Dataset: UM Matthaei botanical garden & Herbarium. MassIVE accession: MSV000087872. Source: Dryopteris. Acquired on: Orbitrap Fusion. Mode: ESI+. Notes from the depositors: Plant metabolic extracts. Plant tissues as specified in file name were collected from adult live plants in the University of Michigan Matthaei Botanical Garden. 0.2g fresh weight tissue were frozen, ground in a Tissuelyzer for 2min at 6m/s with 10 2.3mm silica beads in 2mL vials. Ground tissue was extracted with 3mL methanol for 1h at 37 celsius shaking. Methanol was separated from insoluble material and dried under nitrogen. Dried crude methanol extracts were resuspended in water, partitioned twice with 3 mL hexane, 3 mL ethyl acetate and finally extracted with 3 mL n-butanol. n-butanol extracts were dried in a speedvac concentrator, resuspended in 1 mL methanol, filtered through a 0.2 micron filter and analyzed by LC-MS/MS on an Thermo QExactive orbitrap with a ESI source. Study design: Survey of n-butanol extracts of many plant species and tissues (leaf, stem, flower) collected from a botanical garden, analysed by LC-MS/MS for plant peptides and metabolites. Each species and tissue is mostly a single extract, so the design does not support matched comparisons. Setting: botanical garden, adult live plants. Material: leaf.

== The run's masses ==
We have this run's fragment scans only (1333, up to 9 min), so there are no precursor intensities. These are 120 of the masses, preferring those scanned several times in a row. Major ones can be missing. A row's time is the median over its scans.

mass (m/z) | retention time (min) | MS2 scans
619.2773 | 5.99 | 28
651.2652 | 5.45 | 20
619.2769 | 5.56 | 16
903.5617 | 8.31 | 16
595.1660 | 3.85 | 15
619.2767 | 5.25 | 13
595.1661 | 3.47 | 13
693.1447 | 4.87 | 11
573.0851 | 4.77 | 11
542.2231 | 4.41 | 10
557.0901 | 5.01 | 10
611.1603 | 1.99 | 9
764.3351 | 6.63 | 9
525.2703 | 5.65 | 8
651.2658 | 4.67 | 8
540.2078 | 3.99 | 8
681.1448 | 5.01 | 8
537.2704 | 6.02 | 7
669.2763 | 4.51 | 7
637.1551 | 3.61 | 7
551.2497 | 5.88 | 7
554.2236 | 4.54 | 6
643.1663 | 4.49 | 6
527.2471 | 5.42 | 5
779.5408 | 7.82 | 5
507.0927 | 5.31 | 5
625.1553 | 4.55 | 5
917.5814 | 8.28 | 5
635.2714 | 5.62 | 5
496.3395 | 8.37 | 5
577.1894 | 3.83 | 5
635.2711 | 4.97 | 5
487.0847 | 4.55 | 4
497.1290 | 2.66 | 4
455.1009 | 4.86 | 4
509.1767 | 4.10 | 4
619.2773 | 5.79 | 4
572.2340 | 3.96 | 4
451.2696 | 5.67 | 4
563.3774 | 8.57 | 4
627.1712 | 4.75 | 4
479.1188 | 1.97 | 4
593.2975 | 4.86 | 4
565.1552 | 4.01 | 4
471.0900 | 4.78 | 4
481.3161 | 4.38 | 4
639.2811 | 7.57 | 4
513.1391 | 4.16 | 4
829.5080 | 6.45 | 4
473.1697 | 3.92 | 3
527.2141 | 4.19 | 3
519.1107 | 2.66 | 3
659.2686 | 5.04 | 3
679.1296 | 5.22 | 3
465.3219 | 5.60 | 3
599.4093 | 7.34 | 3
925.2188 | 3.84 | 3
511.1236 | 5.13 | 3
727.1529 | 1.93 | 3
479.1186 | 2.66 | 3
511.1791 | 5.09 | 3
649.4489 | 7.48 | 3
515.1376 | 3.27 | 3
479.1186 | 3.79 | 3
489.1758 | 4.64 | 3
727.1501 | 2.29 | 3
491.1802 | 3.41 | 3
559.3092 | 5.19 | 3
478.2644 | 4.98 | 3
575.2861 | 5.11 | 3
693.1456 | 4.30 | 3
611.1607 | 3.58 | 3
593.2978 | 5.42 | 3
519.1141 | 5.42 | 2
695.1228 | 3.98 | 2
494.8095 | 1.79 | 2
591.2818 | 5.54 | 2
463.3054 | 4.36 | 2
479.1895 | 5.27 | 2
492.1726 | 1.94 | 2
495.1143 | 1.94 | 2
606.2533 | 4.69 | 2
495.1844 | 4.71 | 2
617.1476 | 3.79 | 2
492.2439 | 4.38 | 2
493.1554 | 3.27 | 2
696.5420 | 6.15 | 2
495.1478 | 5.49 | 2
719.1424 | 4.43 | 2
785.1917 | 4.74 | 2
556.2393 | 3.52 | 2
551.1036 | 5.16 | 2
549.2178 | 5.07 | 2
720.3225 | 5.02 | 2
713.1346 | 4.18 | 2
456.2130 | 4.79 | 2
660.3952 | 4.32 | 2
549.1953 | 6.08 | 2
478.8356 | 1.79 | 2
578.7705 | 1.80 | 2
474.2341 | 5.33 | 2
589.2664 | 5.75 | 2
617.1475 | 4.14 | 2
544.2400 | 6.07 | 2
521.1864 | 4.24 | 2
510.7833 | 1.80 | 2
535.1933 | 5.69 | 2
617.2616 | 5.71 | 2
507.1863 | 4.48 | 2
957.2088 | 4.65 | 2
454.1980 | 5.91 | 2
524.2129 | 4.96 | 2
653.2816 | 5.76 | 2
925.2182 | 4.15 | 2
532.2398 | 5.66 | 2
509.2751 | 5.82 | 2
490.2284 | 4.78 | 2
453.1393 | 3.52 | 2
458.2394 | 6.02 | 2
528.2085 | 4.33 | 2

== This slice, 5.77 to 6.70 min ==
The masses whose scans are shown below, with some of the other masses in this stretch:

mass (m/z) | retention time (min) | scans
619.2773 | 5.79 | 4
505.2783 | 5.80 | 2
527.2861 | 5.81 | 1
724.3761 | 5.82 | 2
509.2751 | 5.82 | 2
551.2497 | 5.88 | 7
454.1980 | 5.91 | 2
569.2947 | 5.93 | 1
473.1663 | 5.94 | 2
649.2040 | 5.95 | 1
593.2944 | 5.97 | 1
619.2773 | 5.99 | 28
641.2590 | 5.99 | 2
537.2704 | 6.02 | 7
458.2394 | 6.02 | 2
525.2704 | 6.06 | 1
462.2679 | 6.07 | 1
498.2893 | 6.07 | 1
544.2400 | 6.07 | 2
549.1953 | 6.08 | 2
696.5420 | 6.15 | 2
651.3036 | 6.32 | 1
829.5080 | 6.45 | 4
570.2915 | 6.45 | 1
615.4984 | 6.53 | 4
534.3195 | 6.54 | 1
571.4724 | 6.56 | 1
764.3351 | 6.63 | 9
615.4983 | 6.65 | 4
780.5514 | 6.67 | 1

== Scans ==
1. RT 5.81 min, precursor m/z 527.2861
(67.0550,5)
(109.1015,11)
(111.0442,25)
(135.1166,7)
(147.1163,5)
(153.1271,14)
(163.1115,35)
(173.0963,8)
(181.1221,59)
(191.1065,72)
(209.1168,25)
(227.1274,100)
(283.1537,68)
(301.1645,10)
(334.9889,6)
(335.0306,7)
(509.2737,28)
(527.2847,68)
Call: Tentative formulas, best first: C27H43O10+, score 0.82; C28H39N4O6+, score 0.18. Assuming C27H43O10+: fragment formulas: 283.1537 C15H23O5+, 227.1274 C12H19O4+, 191.1065 C12H15O2+, 181.1221 C11H17O2+.

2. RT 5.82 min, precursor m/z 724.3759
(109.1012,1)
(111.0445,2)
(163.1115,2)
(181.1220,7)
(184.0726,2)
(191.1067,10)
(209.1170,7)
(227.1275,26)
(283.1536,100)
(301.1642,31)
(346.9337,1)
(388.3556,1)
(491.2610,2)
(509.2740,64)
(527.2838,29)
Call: Ion C33H58NO16+, likely [M+NH4]+ of C33H54O16; structure open. This scan alone may not settle the call. (p = 0.78)

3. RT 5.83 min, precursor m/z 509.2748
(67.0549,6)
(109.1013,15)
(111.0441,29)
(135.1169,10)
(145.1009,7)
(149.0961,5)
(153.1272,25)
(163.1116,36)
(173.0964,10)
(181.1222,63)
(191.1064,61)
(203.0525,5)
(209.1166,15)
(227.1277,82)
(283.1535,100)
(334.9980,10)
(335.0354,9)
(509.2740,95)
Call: Ion formula probably C27H41O9+. This scan alone may not settle the call. (p = 0.78)

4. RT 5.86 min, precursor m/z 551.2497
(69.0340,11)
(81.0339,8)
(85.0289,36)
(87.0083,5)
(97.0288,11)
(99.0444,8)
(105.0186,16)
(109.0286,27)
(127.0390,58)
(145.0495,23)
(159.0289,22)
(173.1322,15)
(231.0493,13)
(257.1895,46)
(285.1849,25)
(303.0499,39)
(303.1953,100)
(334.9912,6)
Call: Ion formula probably C28H39O11+. This ion alone may not settle the call. (p = 0.50)

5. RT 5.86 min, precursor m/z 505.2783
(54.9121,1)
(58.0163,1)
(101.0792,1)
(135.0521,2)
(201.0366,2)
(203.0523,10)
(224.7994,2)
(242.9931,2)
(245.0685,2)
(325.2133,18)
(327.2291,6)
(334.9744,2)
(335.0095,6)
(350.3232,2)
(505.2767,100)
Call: Ion formula C28H41O8+; adduct and structure open. This scan alone may not settle the call.

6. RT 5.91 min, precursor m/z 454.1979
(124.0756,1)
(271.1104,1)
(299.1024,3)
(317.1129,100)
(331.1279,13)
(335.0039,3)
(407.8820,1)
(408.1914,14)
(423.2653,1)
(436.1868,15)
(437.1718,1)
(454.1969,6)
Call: Mass differences fit H2O to 436.1868, CH2O2 to 408.1914. Tentative formulas, best first: C24H28N3O6+, score 0.76. If right, neutral C24H27N3O6, [M+H]+.

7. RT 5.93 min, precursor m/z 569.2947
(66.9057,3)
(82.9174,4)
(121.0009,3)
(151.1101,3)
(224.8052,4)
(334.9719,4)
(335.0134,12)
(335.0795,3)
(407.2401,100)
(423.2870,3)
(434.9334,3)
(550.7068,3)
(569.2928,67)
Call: Ion formula probably C27H46NaO11+. This scan alone may not settle the call. (p = 0.69)

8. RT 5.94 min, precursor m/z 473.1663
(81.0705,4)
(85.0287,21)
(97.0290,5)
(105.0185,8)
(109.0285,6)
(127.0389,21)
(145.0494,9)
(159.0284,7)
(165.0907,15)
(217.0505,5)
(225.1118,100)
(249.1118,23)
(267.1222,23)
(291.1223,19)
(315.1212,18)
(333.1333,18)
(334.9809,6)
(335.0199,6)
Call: Ion C21H29O12+, likely [M+H]+ of C21H28O12; structure open. (p = 0.85) Class: Organooxygen compounds. This scan alone may not settle the call.

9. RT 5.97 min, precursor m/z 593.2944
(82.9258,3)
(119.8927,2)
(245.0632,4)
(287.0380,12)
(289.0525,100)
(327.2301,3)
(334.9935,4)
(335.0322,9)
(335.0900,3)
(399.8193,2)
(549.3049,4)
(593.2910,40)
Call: Fragments: 289.0525 C9H14NaO9+, 287.0380 C9H12NaO9+. Ion C29H46NaO11+, likely [M+Na]+ of C29H46O11; structure open. (p = 0.95)

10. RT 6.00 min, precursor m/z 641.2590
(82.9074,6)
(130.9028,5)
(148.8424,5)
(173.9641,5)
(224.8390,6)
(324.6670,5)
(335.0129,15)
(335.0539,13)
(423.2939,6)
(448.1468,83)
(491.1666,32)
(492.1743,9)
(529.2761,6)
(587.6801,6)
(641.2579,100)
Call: Ion formula probably C32H42NaO12+. This scan alone may not settle the call.

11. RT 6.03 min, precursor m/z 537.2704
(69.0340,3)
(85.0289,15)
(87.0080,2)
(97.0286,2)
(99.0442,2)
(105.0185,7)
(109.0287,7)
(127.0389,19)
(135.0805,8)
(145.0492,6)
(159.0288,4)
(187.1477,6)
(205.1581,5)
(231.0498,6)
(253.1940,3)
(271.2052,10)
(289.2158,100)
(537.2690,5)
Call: By mass alone: 135.0805 C9H11O+, 127.0389 C6H7O3+, 109.0287 C6H5O2+, 105.0185 C3H5O4+, 85.0289 C4H5O2+. Tentative formulas, best first: C28H41O10+, score 0.46.

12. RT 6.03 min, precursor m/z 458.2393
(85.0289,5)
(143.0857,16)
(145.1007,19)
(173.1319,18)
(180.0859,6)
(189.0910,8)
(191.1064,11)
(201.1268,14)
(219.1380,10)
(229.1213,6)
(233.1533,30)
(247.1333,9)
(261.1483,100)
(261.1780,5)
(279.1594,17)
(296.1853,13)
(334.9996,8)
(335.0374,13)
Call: Mass differences fit C6H10O5 to 296.1853. By mass alone: 143.0857 C11H11+, 85.0289 C4H5O2+.

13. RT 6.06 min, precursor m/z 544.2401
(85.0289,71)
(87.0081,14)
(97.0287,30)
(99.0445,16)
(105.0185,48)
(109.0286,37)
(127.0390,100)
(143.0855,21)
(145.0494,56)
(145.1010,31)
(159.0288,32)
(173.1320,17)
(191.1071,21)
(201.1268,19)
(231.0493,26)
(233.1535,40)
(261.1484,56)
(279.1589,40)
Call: Ion formula probably C25H38NO12+. This scan alone may not settle the call. (p = 0.71)

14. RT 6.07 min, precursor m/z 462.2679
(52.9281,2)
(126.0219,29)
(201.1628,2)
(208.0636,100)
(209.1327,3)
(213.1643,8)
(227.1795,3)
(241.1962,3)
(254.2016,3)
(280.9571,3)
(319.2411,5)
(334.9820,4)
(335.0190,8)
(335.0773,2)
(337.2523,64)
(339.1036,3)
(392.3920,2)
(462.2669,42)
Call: Assigned ions: 337.2523 C24H33O+, 208.0636 C7H14NO4S+, 126.0219 C2H8NO3S+. Ion formula probably C26H40NO4S+. (p = 0.76)

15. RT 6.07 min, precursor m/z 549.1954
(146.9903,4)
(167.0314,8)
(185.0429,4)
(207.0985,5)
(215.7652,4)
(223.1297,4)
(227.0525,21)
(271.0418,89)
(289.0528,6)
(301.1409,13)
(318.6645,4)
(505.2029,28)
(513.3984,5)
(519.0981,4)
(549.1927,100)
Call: Fragments: 505.2029 C24H26FN10S+, 227.0525 C14H11OS+. C25H26FN10O2S+ fits the precursor's mass; [M+H]+ of C25H25FN10O2S. Structure not assigned.

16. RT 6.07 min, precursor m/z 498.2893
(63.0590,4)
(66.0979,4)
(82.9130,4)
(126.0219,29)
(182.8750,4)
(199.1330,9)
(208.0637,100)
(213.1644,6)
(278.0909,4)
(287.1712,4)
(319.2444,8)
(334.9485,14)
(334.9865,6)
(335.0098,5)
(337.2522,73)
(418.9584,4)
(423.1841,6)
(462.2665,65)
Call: Assigned product ions: 337.2522 C24H33O+, 208.0637 C7H14NO4S+. Ion formula C26H44NO6S+; adduct and structure open. (p = 0.95)

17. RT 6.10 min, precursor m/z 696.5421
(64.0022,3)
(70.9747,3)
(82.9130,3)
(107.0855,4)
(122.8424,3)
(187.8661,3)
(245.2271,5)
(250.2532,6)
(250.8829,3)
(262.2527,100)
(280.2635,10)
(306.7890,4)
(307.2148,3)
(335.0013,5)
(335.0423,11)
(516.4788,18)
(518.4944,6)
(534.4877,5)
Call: Assigned product ions: 516.4788 C34H62NO2+, 280.2635 C18H34NO+, 262.2527 C18H32N+. Ion C40H74NO8+, likely [M+H]+ of C40H73NO8; structure open. (p = 0.94)

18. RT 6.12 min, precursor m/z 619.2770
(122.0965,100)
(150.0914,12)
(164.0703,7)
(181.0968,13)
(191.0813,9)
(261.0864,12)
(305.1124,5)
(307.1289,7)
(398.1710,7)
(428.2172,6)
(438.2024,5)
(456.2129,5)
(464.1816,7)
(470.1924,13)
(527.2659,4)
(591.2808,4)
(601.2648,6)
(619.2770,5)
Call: Peaks explained: 470.1924 C24H28N3O7+, 261.0864 C13H13N2O4+, 181.0968 C9H13N2O2+, 122.0965 C8H12N+. Ion C33H39N4O8+, likely [M+H]+ of C33H38N4O8; structure open. (p = 0.78)

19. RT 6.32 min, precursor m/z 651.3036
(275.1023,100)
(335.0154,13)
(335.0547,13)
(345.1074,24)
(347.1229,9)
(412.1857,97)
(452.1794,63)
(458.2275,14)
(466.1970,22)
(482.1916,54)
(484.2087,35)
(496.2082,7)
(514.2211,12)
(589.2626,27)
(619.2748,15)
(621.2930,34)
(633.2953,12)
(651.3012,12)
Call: Mass differences fit CH2O to 621.2930. Assigned ions: 412.1857 C22H26N3O5+, 275.1023 C14H15N2O4+. Ion C34H43N4O9+, likely [M+H]+ of C34H42N4O9; structure open. (p = 0.77)

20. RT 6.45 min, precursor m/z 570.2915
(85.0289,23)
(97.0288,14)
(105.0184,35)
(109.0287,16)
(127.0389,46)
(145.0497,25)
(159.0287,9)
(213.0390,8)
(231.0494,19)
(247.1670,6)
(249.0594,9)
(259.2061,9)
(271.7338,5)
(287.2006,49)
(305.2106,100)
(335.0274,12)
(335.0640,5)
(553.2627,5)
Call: Tentative formulas, best first: C28H44NO11+, score 0.82. If right, neutral C28H40O11, [M+NH4]+. Assuming C28H44NO11+: fragments: 305.2106 C19H29O3+, 287.2006 C19H27O2+, 145.0497 C6H9O4+, 127.0389 C6H7O3+, 105.0184 C3H5O4+, 85.0289 C4H5O2+.

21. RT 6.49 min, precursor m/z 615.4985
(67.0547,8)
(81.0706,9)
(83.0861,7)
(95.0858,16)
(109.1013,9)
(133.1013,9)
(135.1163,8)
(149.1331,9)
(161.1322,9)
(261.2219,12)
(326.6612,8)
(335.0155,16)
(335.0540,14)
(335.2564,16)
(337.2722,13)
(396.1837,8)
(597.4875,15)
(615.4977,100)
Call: Assigned ions: 597.4875 C39H65O4+, 95.0858 C7H11+. Ion C39H67O5+, likely [M+H]+ of C39H66O5; structure open. (p = 1.00)

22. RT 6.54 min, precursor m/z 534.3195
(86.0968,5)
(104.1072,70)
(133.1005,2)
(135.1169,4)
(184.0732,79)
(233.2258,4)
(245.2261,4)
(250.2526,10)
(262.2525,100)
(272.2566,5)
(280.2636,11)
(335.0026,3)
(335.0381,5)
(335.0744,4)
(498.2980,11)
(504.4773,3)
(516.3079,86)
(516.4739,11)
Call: Mass differences fit H2O to 516.3079, 2 H2O to 498.2980. Ion formula probably C26H49NO8P+. (p = 0.54) Class: Glycerophospholipids.

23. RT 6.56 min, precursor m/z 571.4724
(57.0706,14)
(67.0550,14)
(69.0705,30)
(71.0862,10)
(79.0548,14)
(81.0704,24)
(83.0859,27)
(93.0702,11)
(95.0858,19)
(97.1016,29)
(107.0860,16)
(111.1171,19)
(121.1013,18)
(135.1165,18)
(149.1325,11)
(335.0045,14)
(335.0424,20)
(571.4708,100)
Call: Peaks explained: 97.1016 C7H13+, 83.0859 C6H11+, 81.0704 C6H9+, 69.0705 C5H9+. Ion formula probably C37H63O4+.

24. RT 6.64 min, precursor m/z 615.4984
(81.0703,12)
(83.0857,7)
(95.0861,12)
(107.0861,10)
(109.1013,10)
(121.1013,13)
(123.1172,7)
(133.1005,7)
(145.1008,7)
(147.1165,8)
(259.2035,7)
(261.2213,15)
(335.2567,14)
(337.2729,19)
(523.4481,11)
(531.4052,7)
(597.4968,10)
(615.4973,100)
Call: Fragments: 337.2729 C21H37O3+, 261.2213 C18H29O+, 121.1013 C9H13+, 81.0703 C6H9+. Ion C39H67O5+, likely [M+H]+ of C39H66O5; structure open. (p = 0.90) Class: Glycerolipids.

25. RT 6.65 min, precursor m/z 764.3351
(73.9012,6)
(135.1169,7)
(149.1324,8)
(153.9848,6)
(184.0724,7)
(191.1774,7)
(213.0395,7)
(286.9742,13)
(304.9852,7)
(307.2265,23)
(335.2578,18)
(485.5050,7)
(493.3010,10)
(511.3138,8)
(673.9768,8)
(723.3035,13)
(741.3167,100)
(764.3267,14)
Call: By mass alone: 149.1324 C11H17+, 135.1169 C10H15+.

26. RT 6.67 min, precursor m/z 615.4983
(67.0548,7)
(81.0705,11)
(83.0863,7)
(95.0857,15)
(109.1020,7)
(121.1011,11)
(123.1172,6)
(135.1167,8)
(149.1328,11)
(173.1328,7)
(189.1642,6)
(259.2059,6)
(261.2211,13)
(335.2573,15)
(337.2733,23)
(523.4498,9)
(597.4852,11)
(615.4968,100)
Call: Fragments: 337.2733 C21H37O3+, 335.2573 C21H35O3+, 261.2211 C18H29O+, 95.0857 C7H11+. Ion C39H67O5+, likely [M+H]+ of C39H66O5; structure open. (p = 0.92) Class: Glycerolipids.

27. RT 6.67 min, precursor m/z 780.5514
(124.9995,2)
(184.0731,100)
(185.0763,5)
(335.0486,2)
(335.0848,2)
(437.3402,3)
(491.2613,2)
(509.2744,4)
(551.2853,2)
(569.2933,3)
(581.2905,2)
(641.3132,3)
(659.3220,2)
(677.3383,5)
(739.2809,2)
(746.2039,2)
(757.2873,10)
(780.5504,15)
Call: phosphatidylcholine; PC 36:5; C44H78NO8P; [M+H]+.

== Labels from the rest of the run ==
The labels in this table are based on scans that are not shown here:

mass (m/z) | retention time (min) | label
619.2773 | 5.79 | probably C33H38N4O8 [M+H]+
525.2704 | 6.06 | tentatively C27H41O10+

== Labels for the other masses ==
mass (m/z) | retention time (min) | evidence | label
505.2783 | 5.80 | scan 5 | probably C28H41O8+
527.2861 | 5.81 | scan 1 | not assigned
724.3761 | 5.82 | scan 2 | probably C33H54O16 [M+NH4]+
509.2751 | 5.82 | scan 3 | tentatively C27H41O9+
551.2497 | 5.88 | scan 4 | tentatively C28H39O11+
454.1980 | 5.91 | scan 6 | not assigned
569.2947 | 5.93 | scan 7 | tentatively C27H46NaO11+
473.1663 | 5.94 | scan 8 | probably C21H28O12 [M+H]+
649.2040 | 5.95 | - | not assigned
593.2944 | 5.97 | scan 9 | probably C29H46O11 [M+Na]+
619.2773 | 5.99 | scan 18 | probably C33H38N4O8 [M+H]+
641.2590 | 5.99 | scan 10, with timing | tentatively C32H42NaO12+, though it may just be [M+Na]+ of the molecule that gives 619.2773 (C33H38N4O8)
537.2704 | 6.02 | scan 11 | not assigned
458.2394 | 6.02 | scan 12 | not assigned
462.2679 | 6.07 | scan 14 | tentatively C26H40NO4S+
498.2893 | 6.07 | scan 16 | C26H44NO6S+
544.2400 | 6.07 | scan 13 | tentatively C25H38NO12+
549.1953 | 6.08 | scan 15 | probably C25H25FN10O2S [M+H]+
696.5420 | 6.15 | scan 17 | probably C40H73NO8 [M+H]+
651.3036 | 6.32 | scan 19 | probably C34H42N4O9 [M+H]+
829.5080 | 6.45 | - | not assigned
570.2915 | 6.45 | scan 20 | not assigned
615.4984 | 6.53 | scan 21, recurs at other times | probably C39H66O5 [M+H]+ (perhaps background, or a peak's tail)
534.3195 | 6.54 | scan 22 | tentatively C26H49NO8P+
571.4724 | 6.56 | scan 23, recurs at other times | tentatively C37H63O4+ (perhaps background, or a peak's tail)
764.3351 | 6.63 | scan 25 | not assigned
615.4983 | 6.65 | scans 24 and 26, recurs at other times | probably C39H66O5 [M+H]+ (perhaps background, or a peak's tail)
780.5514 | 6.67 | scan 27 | PC 36:5, C44H78NO8P [M+H]+